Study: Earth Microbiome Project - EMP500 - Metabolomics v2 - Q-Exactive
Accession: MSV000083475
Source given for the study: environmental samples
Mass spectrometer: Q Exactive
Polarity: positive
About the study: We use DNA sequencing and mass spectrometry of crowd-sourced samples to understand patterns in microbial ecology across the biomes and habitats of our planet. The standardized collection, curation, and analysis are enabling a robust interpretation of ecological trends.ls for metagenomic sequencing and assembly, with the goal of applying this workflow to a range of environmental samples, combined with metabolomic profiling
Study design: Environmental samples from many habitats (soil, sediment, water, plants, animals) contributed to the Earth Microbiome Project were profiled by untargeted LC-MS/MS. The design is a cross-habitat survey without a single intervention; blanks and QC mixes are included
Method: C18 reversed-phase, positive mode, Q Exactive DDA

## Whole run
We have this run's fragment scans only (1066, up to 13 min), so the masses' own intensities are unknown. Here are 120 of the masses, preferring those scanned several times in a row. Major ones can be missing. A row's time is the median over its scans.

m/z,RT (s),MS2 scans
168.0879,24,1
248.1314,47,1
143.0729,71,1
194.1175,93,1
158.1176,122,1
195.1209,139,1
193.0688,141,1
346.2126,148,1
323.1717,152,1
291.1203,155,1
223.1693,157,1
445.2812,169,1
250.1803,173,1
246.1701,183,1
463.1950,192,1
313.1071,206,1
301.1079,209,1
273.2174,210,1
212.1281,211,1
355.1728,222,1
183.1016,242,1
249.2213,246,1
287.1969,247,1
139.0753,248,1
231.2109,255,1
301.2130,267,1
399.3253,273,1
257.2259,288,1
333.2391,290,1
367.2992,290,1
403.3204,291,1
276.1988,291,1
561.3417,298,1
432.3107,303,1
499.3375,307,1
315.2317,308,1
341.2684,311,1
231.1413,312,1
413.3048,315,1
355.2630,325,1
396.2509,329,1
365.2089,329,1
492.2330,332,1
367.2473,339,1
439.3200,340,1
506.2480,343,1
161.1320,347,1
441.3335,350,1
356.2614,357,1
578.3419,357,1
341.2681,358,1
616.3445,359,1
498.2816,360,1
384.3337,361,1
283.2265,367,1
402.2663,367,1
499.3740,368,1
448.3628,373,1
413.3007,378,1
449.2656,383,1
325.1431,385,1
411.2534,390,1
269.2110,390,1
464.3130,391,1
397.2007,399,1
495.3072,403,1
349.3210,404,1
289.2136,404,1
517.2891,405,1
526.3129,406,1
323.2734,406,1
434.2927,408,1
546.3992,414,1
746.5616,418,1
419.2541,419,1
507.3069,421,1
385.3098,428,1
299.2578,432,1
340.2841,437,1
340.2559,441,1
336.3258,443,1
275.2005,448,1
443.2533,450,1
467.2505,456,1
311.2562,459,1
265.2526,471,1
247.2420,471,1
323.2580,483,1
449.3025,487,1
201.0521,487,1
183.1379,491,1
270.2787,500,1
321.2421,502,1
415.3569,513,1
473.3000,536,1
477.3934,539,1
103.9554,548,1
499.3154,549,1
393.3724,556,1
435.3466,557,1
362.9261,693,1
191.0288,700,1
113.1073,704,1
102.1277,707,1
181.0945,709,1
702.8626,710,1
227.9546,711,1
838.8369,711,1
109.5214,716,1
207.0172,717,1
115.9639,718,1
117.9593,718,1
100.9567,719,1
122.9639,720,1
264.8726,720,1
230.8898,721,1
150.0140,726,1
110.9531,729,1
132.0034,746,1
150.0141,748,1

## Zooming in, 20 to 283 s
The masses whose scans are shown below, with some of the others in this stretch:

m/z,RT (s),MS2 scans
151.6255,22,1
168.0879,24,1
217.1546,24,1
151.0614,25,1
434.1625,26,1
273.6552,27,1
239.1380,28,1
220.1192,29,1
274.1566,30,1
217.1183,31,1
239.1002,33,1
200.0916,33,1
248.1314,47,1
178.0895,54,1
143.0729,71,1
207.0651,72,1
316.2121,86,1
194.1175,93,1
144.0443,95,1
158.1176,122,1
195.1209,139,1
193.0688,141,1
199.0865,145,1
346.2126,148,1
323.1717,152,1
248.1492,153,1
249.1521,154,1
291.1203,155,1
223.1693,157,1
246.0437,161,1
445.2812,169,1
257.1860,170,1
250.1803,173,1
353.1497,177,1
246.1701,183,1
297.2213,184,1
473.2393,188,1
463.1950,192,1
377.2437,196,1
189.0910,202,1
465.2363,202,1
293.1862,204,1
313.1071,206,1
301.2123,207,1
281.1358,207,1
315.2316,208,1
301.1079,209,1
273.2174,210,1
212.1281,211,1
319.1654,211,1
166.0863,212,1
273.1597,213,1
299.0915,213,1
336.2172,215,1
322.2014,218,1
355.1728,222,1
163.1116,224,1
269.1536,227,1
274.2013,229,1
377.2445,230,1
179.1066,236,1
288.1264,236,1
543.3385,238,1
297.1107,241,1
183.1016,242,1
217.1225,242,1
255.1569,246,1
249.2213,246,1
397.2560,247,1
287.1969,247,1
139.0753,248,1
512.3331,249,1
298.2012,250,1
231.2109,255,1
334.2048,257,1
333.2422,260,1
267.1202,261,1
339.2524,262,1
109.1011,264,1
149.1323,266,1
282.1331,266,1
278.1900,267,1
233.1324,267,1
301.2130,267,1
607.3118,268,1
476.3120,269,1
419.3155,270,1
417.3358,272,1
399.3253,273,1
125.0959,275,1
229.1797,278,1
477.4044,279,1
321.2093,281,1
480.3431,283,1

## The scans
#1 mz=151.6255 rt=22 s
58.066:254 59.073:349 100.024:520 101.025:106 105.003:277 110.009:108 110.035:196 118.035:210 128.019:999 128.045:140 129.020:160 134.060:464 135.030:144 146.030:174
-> Unknown.

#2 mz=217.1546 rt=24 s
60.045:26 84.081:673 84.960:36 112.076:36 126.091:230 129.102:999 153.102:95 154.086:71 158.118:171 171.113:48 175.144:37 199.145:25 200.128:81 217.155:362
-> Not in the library, but it fragments like N-alpha-acetyllysine (CC(O)=NC(CCCCN)C(=O)O) offset by +28.0313 = +C2H4. Formula C10H20N2O3, [M+H]+. The link is tentative.
Assigned peaks:
- 84.081 C5H10N+
- 126.091 C7H12NO+ (loss of C3H9NO2)
- 129.102 C6H13N2O+ (loss of C4H8O2)
- 153.102 C8H13N2O+
- 154.086 C8H12NO2+
- 158.118 C8H16NO2+ (loss of C2H5NO)
- 171.113 C8H15N2O2+ (loss of C2H6O)
- 175.144 C8H19N2O2+ (loss of C2H2O)
- 199.145 C10H19N2O2+ (loss of H2O)
- 200.128 C10H18NO3+ (loss of NH3)
- 217.155 C10H21N2O3+ (precursor)

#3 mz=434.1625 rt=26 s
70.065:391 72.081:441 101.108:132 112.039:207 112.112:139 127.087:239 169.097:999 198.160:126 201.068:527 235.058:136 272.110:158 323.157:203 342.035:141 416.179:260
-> Mass differences fit C6H10O5 to 272.110. Fragments with one fitting formula: 169.097 C8H13N2O2+, 127.087 C6H11N2O+, 112.112 C7H14N+, 112.039 C5H6NO2+, 101.108 C5H13N2+, 72.081 C4H10N+, 70.065 C4H8N+. Commonly read as 70.065 (proline immonium), though other structures fit.

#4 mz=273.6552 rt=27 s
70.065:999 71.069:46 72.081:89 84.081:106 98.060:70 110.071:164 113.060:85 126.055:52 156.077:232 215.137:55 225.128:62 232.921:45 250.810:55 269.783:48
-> Fragments with one fitting formula: 72.081 C4H10N+, 70.065 C4H8N+. Commonly read as 70.065 (proline immonium), though other structures fit.

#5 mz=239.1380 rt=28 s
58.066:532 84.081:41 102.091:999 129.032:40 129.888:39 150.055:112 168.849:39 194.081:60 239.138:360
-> Ion C12H19N2O3+, likely [M+H]+ of C12H18N2O3; structure open. Confidence 0.88.
Chance of each structure for C12H18N2O3 [M+H]+:
- 1-(1,3-benzodioxol-5-ylamino)-3-(dimethylamino)propan-2-ol, CN(C)CC(O)CNc1ccc2c(c1)OCO2: 0.18
- none of these: 0.82
Assigned peaks:
- 58.066 C3H8N+
- 84.081 C5H10N+
- 102.091 C5H12NO+
- 150.055 C8H8NO2+ (loss of C4H11NO)
- 194.081 C10H12NO3+ (loss of C2H7N)
- 239.138 C12H19N2O3+ (precursor)

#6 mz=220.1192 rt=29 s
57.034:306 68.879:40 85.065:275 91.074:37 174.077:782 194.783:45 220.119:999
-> Tentative composition C10H14N5O+. Confidence 0.79.
Assigned peaks:
- 57.034 C3H5O+
- 85.065 C5H9O+
- 174.077 C8H8N5+ (loss of C2H6O)
- 220.119 C10H14N5O+ (precursor)

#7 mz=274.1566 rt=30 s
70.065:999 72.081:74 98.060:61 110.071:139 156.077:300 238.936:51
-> Fragments with one fitting formula: 156.077 C6H10N3O2+, 110.071 C5H8N3+, 98.060 C5H8NO+, 72.081 C4H10N+, 70.065 C4H8N+. Commonly read as 70.065 (proline immonium), though other structures fit.

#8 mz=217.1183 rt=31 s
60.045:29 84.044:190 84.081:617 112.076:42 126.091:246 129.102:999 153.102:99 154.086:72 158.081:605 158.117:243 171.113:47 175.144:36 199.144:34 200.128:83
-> Ion C9H17N2O4+, likely [M+H]+ of C9H16N2O4; structure open. Confidence 0.85. Likely class: Carboxylic acids and derivatives.
Assigned peaks:
- 84.044 C4H6NO+
- 84.081 C5H10N+
- 112.076 C6H10NO+
- 126.091 C7H12NO+ (loss of C2H5NO3)
- 129.102 C6H13N2O+ (loss of C3H4O3)
- 153.102 C8H13N2O+ (loss of CH2O2 + H2O)
- 154.086 C8H12NO2+ (loss of CH5NO2)
- 158.081 C7H12NO3+ (loss of C2H5NO)
- 158.117 C8H16NO2+ (loss of CHNO2)
- 171.113 C8H15N2O2+ (loss of CH2O2)

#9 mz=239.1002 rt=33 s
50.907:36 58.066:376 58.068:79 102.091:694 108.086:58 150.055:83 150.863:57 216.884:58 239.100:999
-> Elutes with scan 8, and the two masses fit one molecule, C9H16N2O4, as [M+H]+ there and [M+Na]+ here. That would make the ion C9H16N2NaO4+.
Assigned peaks:
- 58.066 C3H8N+
- 102.091 C5H12NO+
- 150.055 C8H8NO2+
- 239.100 C9H16N2NaO4+ (precursor)

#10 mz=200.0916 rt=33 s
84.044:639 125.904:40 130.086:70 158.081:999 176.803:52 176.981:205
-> Appears at about the same time as scan 8, and together they fit one molecule, C9H16N2O4, as [M+H]+ there and [M+H-NH3]+ here. So this ion is probably C9H14NO4+.
Chance of each structure for C9H13NO4 [M+H]+:
- ethyl (2R)-1-acetyl-5-oxopyrrolidine-2-carboxylate, CCOC(=O)C1CCC(=O)N1C(C)=O: 0.38
- ethyl 1-acetyl-4-oxopyrrolidine-3-carboxylate, CCOC(=O)C1CN(C(C)=O)CC1=O: 0.05
- none of these: 0.57
Assigned peaks:
- 84.044 C4H6NO+
- 130.086 C6H12NO2+ (loss of C3H2O2)
- 158.081 C7H12NO3+ (loss of C2H2O)

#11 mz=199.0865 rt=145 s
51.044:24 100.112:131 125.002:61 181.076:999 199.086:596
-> Ion C12H11N2O+, likely [M+H]+ of C12H10N2O; structure open. Confidence 0.93.
Chance of each structure for C12H10N2O [M+H]+:
- 4-Nitrosodiphenylamine, O=Nc1ccc(Nc2ccccc2)cc1: 0.27
- OCc1nccc2c1[nH]c1ccccc12: 0.03
- none of these: 0.70
Assigned peaks:
- 181.076 C12H9N2+ (loss of H2O)
- 199.086 C12H11N2O+ (precursor)

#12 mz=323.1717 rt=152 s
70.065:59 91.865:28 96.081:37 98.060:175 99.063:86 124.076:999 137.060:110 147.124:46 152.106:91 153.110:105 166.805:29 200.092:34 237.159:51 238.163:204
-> Candidate ion formulas, none certain: C15H23N4O4+, score 0.10. Fragments with one fitting formula: 124.076 C7H10NO+, 98.060 C5H8NO+, 70.065 C4H8N+.

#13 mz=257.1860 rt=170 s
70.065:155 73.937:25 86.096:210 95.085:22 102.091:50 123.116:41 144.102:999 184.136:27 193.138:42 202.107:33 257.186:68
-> Ion C13H25N2O3+, likely [M+H]+ of C13H24N2O3; structure open. Confidence 0.96.
Chance of each structure for C13H24N2O3 [M+H]+:
- CCOC(=O)C1CCCN1C(=O)C(N)C(C)CC: 0.45
- none of these: 0.55
Assigned peaks:
- 70.065 C4H8N+
- 86.096 C5H12N+
- 102.091 C5H12NO+
- 123.116 C9H15+
- 144.102 C7H14NO2+
- 257.186 C13H25N2O3+ (precursor)

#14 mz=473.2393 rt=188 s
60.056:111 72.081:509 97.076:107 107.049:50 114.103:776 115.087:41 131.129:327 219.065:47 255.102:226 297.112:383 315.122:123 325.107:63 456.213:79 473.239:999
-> Ion C24H33N4O6+, likely [M+H]+ of C24H32N4O6; structure open. Confidence 0.94.
Assigned peaks:
- 72.081 C4H10N+
- 97.076 C5H9N2+
- 107.049 C7H7O+
- 114.103 C5H12N3+
- 115.087 C5H11N2O+
- 131.129 C5H15N4+
- 219.065 C12H11O4+
- 255.102 C16H15O3+
- 297.112 C18H17O4+
- 315.122 C18H19O5+
- 325.107 C19H17O5+
- 456.213 C24H30N3O6+ (loss of NH3)
- 473.239 C24H33N4O6+ (precursor)

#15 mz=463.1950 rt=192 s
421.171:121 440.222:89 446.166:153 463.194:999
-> Tentative composition C23H28N4NaO5+. Another ion of the same compound would help confirm this.

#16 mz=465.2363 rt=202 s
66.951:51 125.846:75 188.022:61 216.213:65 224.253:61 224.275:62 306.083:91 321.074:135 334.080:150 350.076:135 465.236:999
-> Tentative composition C25H34N2NaO5+. Another ion of the same compound would help confirm this.

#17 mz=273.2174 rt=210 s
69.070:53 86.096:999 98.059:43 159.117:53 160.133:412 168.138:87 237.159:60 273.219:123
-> Ion C14H29N2O3+, likely [M+H]+ of C14H28N2O3; structure open. Confidence 0.98.
Assigned peaks:
- 69.070 C5H9+
- 86.096 C5H12N+
- 98.059 C5H8NO+
- 159.117 C12H15+
- 160.133 C8H18NO2+
- 168.138 C10H18NO+
- 273.219 C14H29N2O3+ (precursor)

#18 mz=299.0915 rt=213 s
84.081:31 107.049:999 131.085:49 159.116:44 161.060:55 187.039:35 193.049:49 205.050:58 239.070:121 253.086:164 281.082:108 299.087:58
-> Composition C17H15O5+; not identified further. Confidence 1.00.
Assigned peaks:
- 107.049 C7H7O+
- 131.085 C10H11+
- 161.060 C10H9O2+
- 193.049 C10H9O4+
- 205.050 C11H9O4+ (loss of C6H6O)
- 239.070 C15H11O3+ (loss of C2H4O2)
- 253.086 C16H13O3+ (loss of CH2O2)
- 281.082 C17H13O4+ (loss of H2O)

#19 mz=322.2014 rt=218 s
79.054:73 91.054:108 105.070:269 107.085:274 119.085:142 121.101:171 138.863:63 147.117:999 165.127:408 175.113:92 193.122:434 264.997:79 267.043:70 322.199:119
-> Composition C18H28NO4+; not identified further. Confidence 1.00.
Assigned peaks:
- 79.054 C6H7+
- 91.054 C7H7+
- 105.070 C8H9+
- 107.085 C8H11+
- 119.085 C9H11+
- 121.101 C9H13+
- 147.117 C11H15+
- 165.127 C11H17O+
- 193.122 C12H17O2+
- 322.199 C18H28NO4+ (precursor)

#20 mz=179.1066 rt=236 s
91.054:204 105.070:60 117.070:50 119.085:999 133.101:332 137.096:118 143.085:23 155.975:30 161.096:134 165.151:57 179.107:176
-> Level 3: related to the [M+H-H2O]+ ion of 3-hydroxy-4,6-nonadienoic acid, CCC=CC=CC(O)CC(=O)O, with +C2H2 (+26.0157 Da). That gives C11H15O2+. Reads as C2H2 more (two carbons and a double bond). The scaffold is a hypothesis.
Assigned peaks:
- 91.054 C7H7+ (loss of C4H8O2)
- 105.070 C8H9+ (loss of C3H6O2)
- 117.070 C9H9+ (loss of C2H6O2)
- 119.085 C9H11+ (loss of C2H4O2)
- 133.101 C10H13+ (loss of CH2O2)
- 137.096 C9H13O+ (loss of C2H2O)
- 143.085 C11H11+ (loss of 2 H2O)
- 161.096 C11H13O+ (loss of H2O)
- 179.107 C11H15O2+ (precursor)

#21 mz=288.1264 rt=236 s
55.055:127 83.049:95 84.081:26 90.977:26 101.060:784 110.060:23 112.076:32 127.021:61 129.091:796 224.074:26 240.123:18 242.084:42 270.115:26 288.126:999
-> Best formula C13H21NO4S as [M+H]+; not identified further.
Assigned peaks:
- 55.055 C4H7+
- 83.049 C5H7O+
- 101.060 C5H9O2+
- 112.076 C6H10NO+
- 127.021 C6H7OS+
- 129.091 C7H13O2+
- 242.084 C11H16NO3S+ (loss of C2H6O)
- 288.126 C13H22NO4S+ (precursor)

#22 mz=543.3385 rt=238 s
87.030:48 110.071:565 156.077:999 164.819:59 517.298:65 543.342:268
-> Fragments with one fitting formula: 156.077 C6H10N3O2+, 110.071 C5H8N3+. Commonly read as 110.071 (histidine immonium), though other structures fit.

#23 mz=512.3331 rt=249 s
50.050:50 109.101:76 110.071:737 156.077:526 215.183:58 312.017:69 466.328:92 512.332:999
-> Ion C26H46N3O7+, likely [M+H]+ of C26H45N3O7; structure open. Confidence 0.92.
Assigned peaks:
- 109.101 C8H13+
- 110.071 C5H8N3+
- 156.077 C6H10N3O2+
- 466.328 C25H44N3O5+ (loss of CH2O2)
- 512.332 C26H46N3O7+ (precursor)

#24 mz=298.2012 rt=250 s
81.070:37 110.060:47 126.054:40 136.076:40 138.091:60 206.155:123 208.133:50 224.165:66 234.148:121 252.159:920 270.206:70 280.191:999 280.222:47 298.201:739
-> Ion C16H28NO4+, likely [M+H]+ of C16H27NO4; structure open. Confidence 0.80.
Chance of each structure for C16H27NO4 [M+H]+:
- CCCCCCCCCC(=O)C1=C(O)C(CCO)NC1=O: 0.14
- CCCCCCCCC(OC)=C1C(=O)NC(CCO)C1=O (in silico): 0.03
- none of these: 0.83
Assigned peaks:
- 110.060 C6H8NO+
- 136.076 C8H10NO+
- 138.091 C8H12NO+
- 206.155 C13H20NO+ (loss of C3H8O3)
- 208.133 C12H18NO2+ (loss of C4H10O2)
- 224.165 C13H22NO2+ (loss of C3H6O2)
- 234.148 C14H20NO2+
- 252.159 C14H22NO3+ (loss of C2H6O)
- 270.206 C15H28NO3+ (loss of CO)
- 280.191 C16H26NO3+ (loss of H2O)
- 298.201 C16H28NO4+ (precursor)

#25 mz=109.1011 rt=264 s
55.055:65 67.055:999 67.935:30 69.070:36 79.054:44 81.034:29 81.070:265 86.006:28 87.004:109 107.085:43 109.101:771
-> Composition C8H13+; not identified further. Confidence 1.00.
Assigned peaks:
- 55.055 C4H7+ (loss of C4H6)
- 67.055 C5H7+ (loss of C3H6)
- 79.054 C6H7+ (loss of C2H6)
- 81.070 C6H9+ (loss of C2H4)
- 109.101 C8H13+ (precursor)

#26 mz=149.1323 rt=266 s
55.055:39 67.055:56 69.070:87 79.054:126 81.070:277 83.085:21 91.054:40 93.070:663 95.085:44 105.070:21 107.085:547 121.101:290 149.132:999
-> Composition C11H17+; not identified further. Confidence 1.00.
Assigned peaks:
- 55.055 C4H7+ (loss of C7H10)
- 67.055 C5H7+ (loss of C6H10)
- 69.070 C5H9+ (loss of C6H8)
- 79.054 C6H7+ (loss of C5H10)
- 81.070 C6H9+ (loss of C5H8)
- 91.054 C7H7+ (loss of C4H10)
- 93.070 C7H9+ (loss of C4H8)
- 95.085 C7H11+ (loss of C4H6)
- 107.085 C8H11+ (loss of C3H6)
- 121.101 C9H13+ (loss of C2H4)
- 149.132 C11H17+ (precursor)

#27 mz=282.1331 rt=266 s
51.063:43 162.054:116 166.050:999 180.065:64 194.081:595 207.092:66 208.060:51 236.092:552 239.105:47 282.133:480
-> Ion C14H20NO5+, likely [M+H]+ of C14H19NO5; structure open. Confidence 0.93.
Chance of each structure for C14H19NO5 [M+H]+:
- CCOC(=O)CC(=O)c1[nH]c(C)c(C(=O)OCC)c1C: 0.36
- CCOC(=O)Cc1c(C(=O)OCC)[nH]c(C)c1C(C)=O: 0.07
- CCOC(=O)CC(=O)c1c(C)[nH]c(C(=O)OCC)c1C: 0.06
- CCOC(=O)c1[nH]c(C)c(C(=O)OC(C)C(C)=O)c1C: 0.04
- none of these: 0.47
Assigned peaks:
- 162.054 C9H8NO2+
- 166.050 C8H8NO3+
- 180.065 C9H10NO3+
- 194.081 C10H12NO3+ (loss of C4H8O2)
- 208.060 C10H10NO4+ (loss of C4H10O)
- 236.092 C12H14NO4+ (loss of C2H6O)
- 282.133 C14H20NO5+ (precursor)

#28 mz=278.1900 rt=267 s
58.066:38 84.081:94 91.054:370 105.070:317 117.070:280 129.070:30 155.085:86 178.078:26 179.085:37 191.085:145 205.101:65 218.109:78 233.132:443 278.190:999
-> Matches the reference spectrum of Amitriptyline. Formula C20H23N, ion [M+H]+, structure CN(C)CCC=C1c2ccccc2CCc2ccccc21.
Assigned peaks:
- 58.066 C3H8N+ dimethyliminium
- 84.081 C5H10N+
- 91.054 C7H7+ benzyl/tropylium
- 105.070 C8H9+
- 117.070 C9H9+
- 129.070 C10H9+
- 155.085 C12H11+
- 179.085 C14H11+ (loss of C6H13N)
- 191.085 C15H11+ (loss of C5H13N)
- 205.101 C16H13+ (loss of C4H11N)
- 218.109 C17H14+•
- 233.132 C18H17+ (loss of C2H7N)
- 278.190 C20H24N+ (precursor)

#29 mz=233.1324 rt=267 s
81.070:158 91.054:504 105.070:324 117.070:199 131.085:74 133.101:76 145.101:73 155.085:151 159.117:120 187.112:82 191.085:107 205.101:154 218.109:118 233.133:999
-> Formula only (level 4): ion C18H17+; adduct uncertain.
Assigned peaks:
- 81.070 C6H9+
- 91.054 C7H7+
- 105.070 C8H9+
- 117.070 C9H9+
- 131.085 C10H11+
- 133.101 C10H13+
- 145.101 C11H13+ (loss of C7H4)
- 155.085 C12H11+ (loss of C6H6)
- 191.085 C15H11+ (loss of C3H6)
- 205.101 C16H13+ (loss of C2H4)
- 218.109 C17H14+•
- 233.133 C18H17+ (precursor)

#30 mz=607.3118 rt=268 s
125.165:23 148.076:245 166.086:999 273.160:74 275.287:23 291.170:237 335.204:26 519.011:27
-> Composition C33H43N4O7+; not identified further. Confidence 0.97.
Assigned peaks:
- 148.076 C9H10NO+
- 166.086 C9H12NO2+
- 273.160 C16H21N2O2+
- 291.170 C16H23N2O3+

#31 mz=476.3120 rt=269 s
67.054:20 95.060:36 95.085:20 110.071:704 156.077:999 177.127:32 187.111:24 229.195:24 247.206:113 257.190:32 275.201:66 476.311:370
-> Candidate ion formulas, none certain: C26H42N3O5+, score 0.19. Fragments with one fitting formula: 156.077 C6H10N3O2+, 110.071 C5H8N3+. Commonly read as 110.071 (histidine immonium), though other structures fit.

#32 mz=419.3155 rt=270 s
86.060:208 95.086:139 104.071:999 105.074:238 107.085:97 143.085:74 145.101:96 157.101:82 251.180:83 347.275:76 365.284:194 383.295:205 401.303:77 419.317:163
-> Tentative composition C26H43O4+. Some main peaks are unassigned, so the spectrum may be mixed.

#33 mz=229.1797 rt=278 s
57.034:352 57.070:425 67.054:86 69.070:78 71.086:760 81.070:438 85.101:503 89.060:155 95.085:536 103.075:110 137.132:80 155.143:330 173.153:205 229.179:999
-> [M+H-H2O]+ of MG 10:0, C13H26O4. Confidence 0.94.
Assigned peaks:
- 57.034 C3H5O+
- 57.070 C4H9+
- 67.054 C5H7+
- 69.070 C5H9+
- 71.086 C5H11+
- 81.070 C6H9+
- 85.101 C6H13+
- 95.085 C7H11+
- 103.075 C5H11O2+
- 137.132 C10H17+ (loss of C3H8O3)
- 155.143 C10H19O+ (loss of C3H6O2)
- 173.153 C10H21O2+ (loss of C3H4O)
- 229.179 C13H25O3+ (precursor)

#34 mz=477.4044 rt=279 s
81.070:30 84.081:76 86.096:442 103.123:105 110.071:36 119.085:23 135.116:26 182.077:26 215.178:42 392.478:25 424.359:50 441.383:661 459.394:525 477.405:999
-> Ion C29H53N2O3+, likely [M+H]+ of C29H52N2O3; structure open. Confidence 0.91.
Chance of each structure for C29H52N2O3 [M+H]+:
- CC(CCC(=O)NCCCCCN)C1CCC2C3CC(O)C4CC(O)CCC4(C)C3CCC12C (in silico): 0.10
- CC(CCC(=O)NCCCN(C)C)C1CCC2C3CCC4CC(O)CCC4(C)C3CC(O)C12C: 0.05
- none of these: 0.85
Assigned peaks:
- 81.070 C6H9+
- 84.081 C5H10N+
- 86.096 C5H12N+
- 103.123 C5H15N2+
- 215.178 C16H23+
- 441.383 C29H49N2O+ (loss of 2 H2O)
- 459.394 C29H51N2O2+ (loss of H2O)
- 477.405 C29H53N2O3+ (precursor)

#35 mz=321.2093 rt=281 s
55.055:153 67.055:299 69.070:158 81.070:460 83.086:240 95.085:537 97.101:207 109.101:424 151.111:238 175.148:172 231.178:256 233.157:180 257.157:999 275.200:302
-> C16H33O4S+ fits the precursor's mass; [M+H]+ of C16H32O4S. Structure not assigned.
Assigned peaks:
- 55.055 C4H7+
- 67.055 C5H7+
- 69.070 C5H9+
- 81.070 C6H9+
- 83.086 C6H11+
- 95.085 C7H11+
- 97.101 C7H13+
- 109.101 C8H13+
- 151.111 C10H15O+
- 175.148 C13H19+
- 231.178 C13H27OS+ (loss of C3H6O3)
- 233.157 C12H25O2S+ (loss of C4H8O2)
- 257.157 C14H25O2S+

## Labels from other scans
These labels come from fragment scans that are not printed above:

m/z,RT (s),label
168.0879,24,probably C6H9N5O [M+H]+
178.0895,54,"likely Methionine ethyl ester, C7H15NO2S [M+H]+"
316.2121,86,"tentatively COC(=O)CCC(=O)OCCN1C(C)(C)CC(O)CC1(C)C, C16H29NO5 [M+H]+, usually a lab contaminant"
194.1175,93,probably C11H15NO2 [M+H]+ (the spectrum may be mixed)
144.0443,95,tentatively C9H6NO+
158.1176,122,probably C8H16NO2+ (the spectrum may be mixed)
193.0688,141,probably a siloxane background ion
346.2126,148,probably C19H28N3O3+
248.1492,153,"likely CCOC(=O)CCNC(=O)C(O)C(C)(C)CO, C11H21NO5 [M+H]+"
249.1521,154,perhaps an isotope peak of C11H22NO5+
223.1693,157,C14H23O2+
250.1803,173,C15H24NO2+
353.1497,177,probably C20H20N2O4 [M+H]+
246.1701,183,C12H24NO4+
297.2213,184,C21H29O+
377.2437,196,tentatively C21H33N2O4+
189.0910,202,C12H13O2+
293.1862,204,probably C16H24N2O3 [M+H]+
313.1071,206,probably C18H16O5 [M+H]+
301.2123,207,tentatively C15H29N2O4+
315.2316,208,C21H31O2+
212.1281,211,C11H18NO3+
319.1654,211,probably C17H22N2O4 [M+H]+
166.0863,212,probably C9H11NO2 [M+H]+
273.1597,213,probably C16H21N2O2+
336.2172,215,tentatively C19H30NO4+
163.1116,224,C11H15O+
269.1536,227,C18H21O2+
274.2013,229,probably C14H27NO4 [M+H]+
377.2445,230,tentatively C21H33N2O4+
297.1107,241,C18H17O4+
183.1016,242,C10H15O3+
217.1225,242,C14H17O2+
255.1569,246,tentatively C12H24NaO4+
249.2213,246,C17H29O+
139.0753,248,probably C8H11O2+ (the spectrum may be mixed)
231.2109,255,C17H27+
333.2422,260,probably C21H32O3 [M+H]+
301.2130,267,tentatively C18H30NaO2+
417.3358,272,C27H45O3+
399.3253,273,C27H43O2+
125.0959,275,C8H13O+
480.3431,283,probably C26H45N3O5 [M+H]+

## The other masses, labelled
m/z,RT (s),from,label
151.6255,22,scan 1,unlabelled
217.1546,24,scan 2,probably C10H20N2O3 [M+H]+
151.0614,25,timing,probably [M+H-NH3]+ of the molecule that gives 168.0879 (C6H9N5O)
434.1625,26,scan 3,unlabelled
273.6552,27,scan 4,unlabelled
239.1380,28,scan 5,probably C12H18N2O3 [M+H]+
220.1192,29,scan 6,tentatively C10H14N5O+
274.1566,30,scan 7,unlabelled
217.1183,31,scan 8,probably C9H16N2O4 [M+H]+
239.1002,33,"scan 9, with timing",probably [M+Na]+ of the molecule that gives 217.1183 (C9H16N2O4)
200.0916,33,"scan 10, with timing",probably [M+H-NH3]+ of the molecule that gives 217.1183 (C9H16N2O4)
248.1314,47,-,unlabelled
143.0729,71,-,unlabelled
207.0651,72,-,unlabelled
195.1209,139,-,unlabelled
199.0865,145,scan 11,probably C12H10N2O [M+H]+
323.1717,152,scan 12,unlabelled
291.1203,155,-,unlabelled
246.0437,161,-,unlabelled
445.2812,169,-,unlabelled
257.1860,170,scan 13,probably C13H24N2O3 [M+H]+
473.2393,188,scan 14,probably C24H32N4O6 [M+H]+
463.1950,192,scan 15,tentatively C23H28N4NaO5+
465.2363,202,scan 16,tentatively C25H34N2NaO5+
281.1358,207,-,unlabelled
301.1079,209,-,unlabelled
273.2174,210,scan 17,probably C14H28N2O3 [M+H]+
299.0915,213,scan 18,C17H15O5+
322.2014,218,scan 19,C18H28NO4+
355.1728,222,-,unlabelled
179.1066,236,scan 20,C11H15O2+
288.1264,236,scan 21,probably C13H21NO4S [M+H]+
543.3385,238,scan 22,unlabelled
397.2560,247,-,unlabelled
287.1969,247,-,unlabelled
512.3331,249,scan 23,probably C26H45N3O7 [M+H]+
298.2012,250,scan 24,probably C16H27NO4 [M+H]+
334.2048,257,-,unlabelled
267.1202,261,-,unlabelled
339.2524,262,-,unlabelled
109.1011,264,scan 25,C8H13+
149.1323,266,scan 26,C11H17+
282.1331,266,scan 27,probably C14H19NO5 [M+H]+
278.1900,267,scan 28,"putatively Amitriptyline, C20H23N [M+H]+"
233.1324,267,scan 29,C18H17+
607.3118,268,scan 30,C33H43N4O7+
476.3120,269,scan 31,unlabelled
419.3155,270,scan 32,tentatively C26H43O4+ (the spectrum may be mixed)
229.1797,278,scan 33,"MG 10:0, C13H26O4 [M+H-H2O]+"
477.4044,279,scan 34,probably C29H52N2O3 [M+H]+
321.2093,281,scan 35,probably C16H32O4S [M+H]+

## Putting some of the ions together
- At 24 s, 2 masses probably come from one molecule, C6H9N5O: 168.0879 [M+H]+ and 151.0614 [M+H-NH3]+.
- At 31 s, 3 masses probably come from one molecule, C9H16N2O4: 217.1183 [M+H]+, 239.1002 [M+Na]+ and 200.0916 [M+H-NH3]+.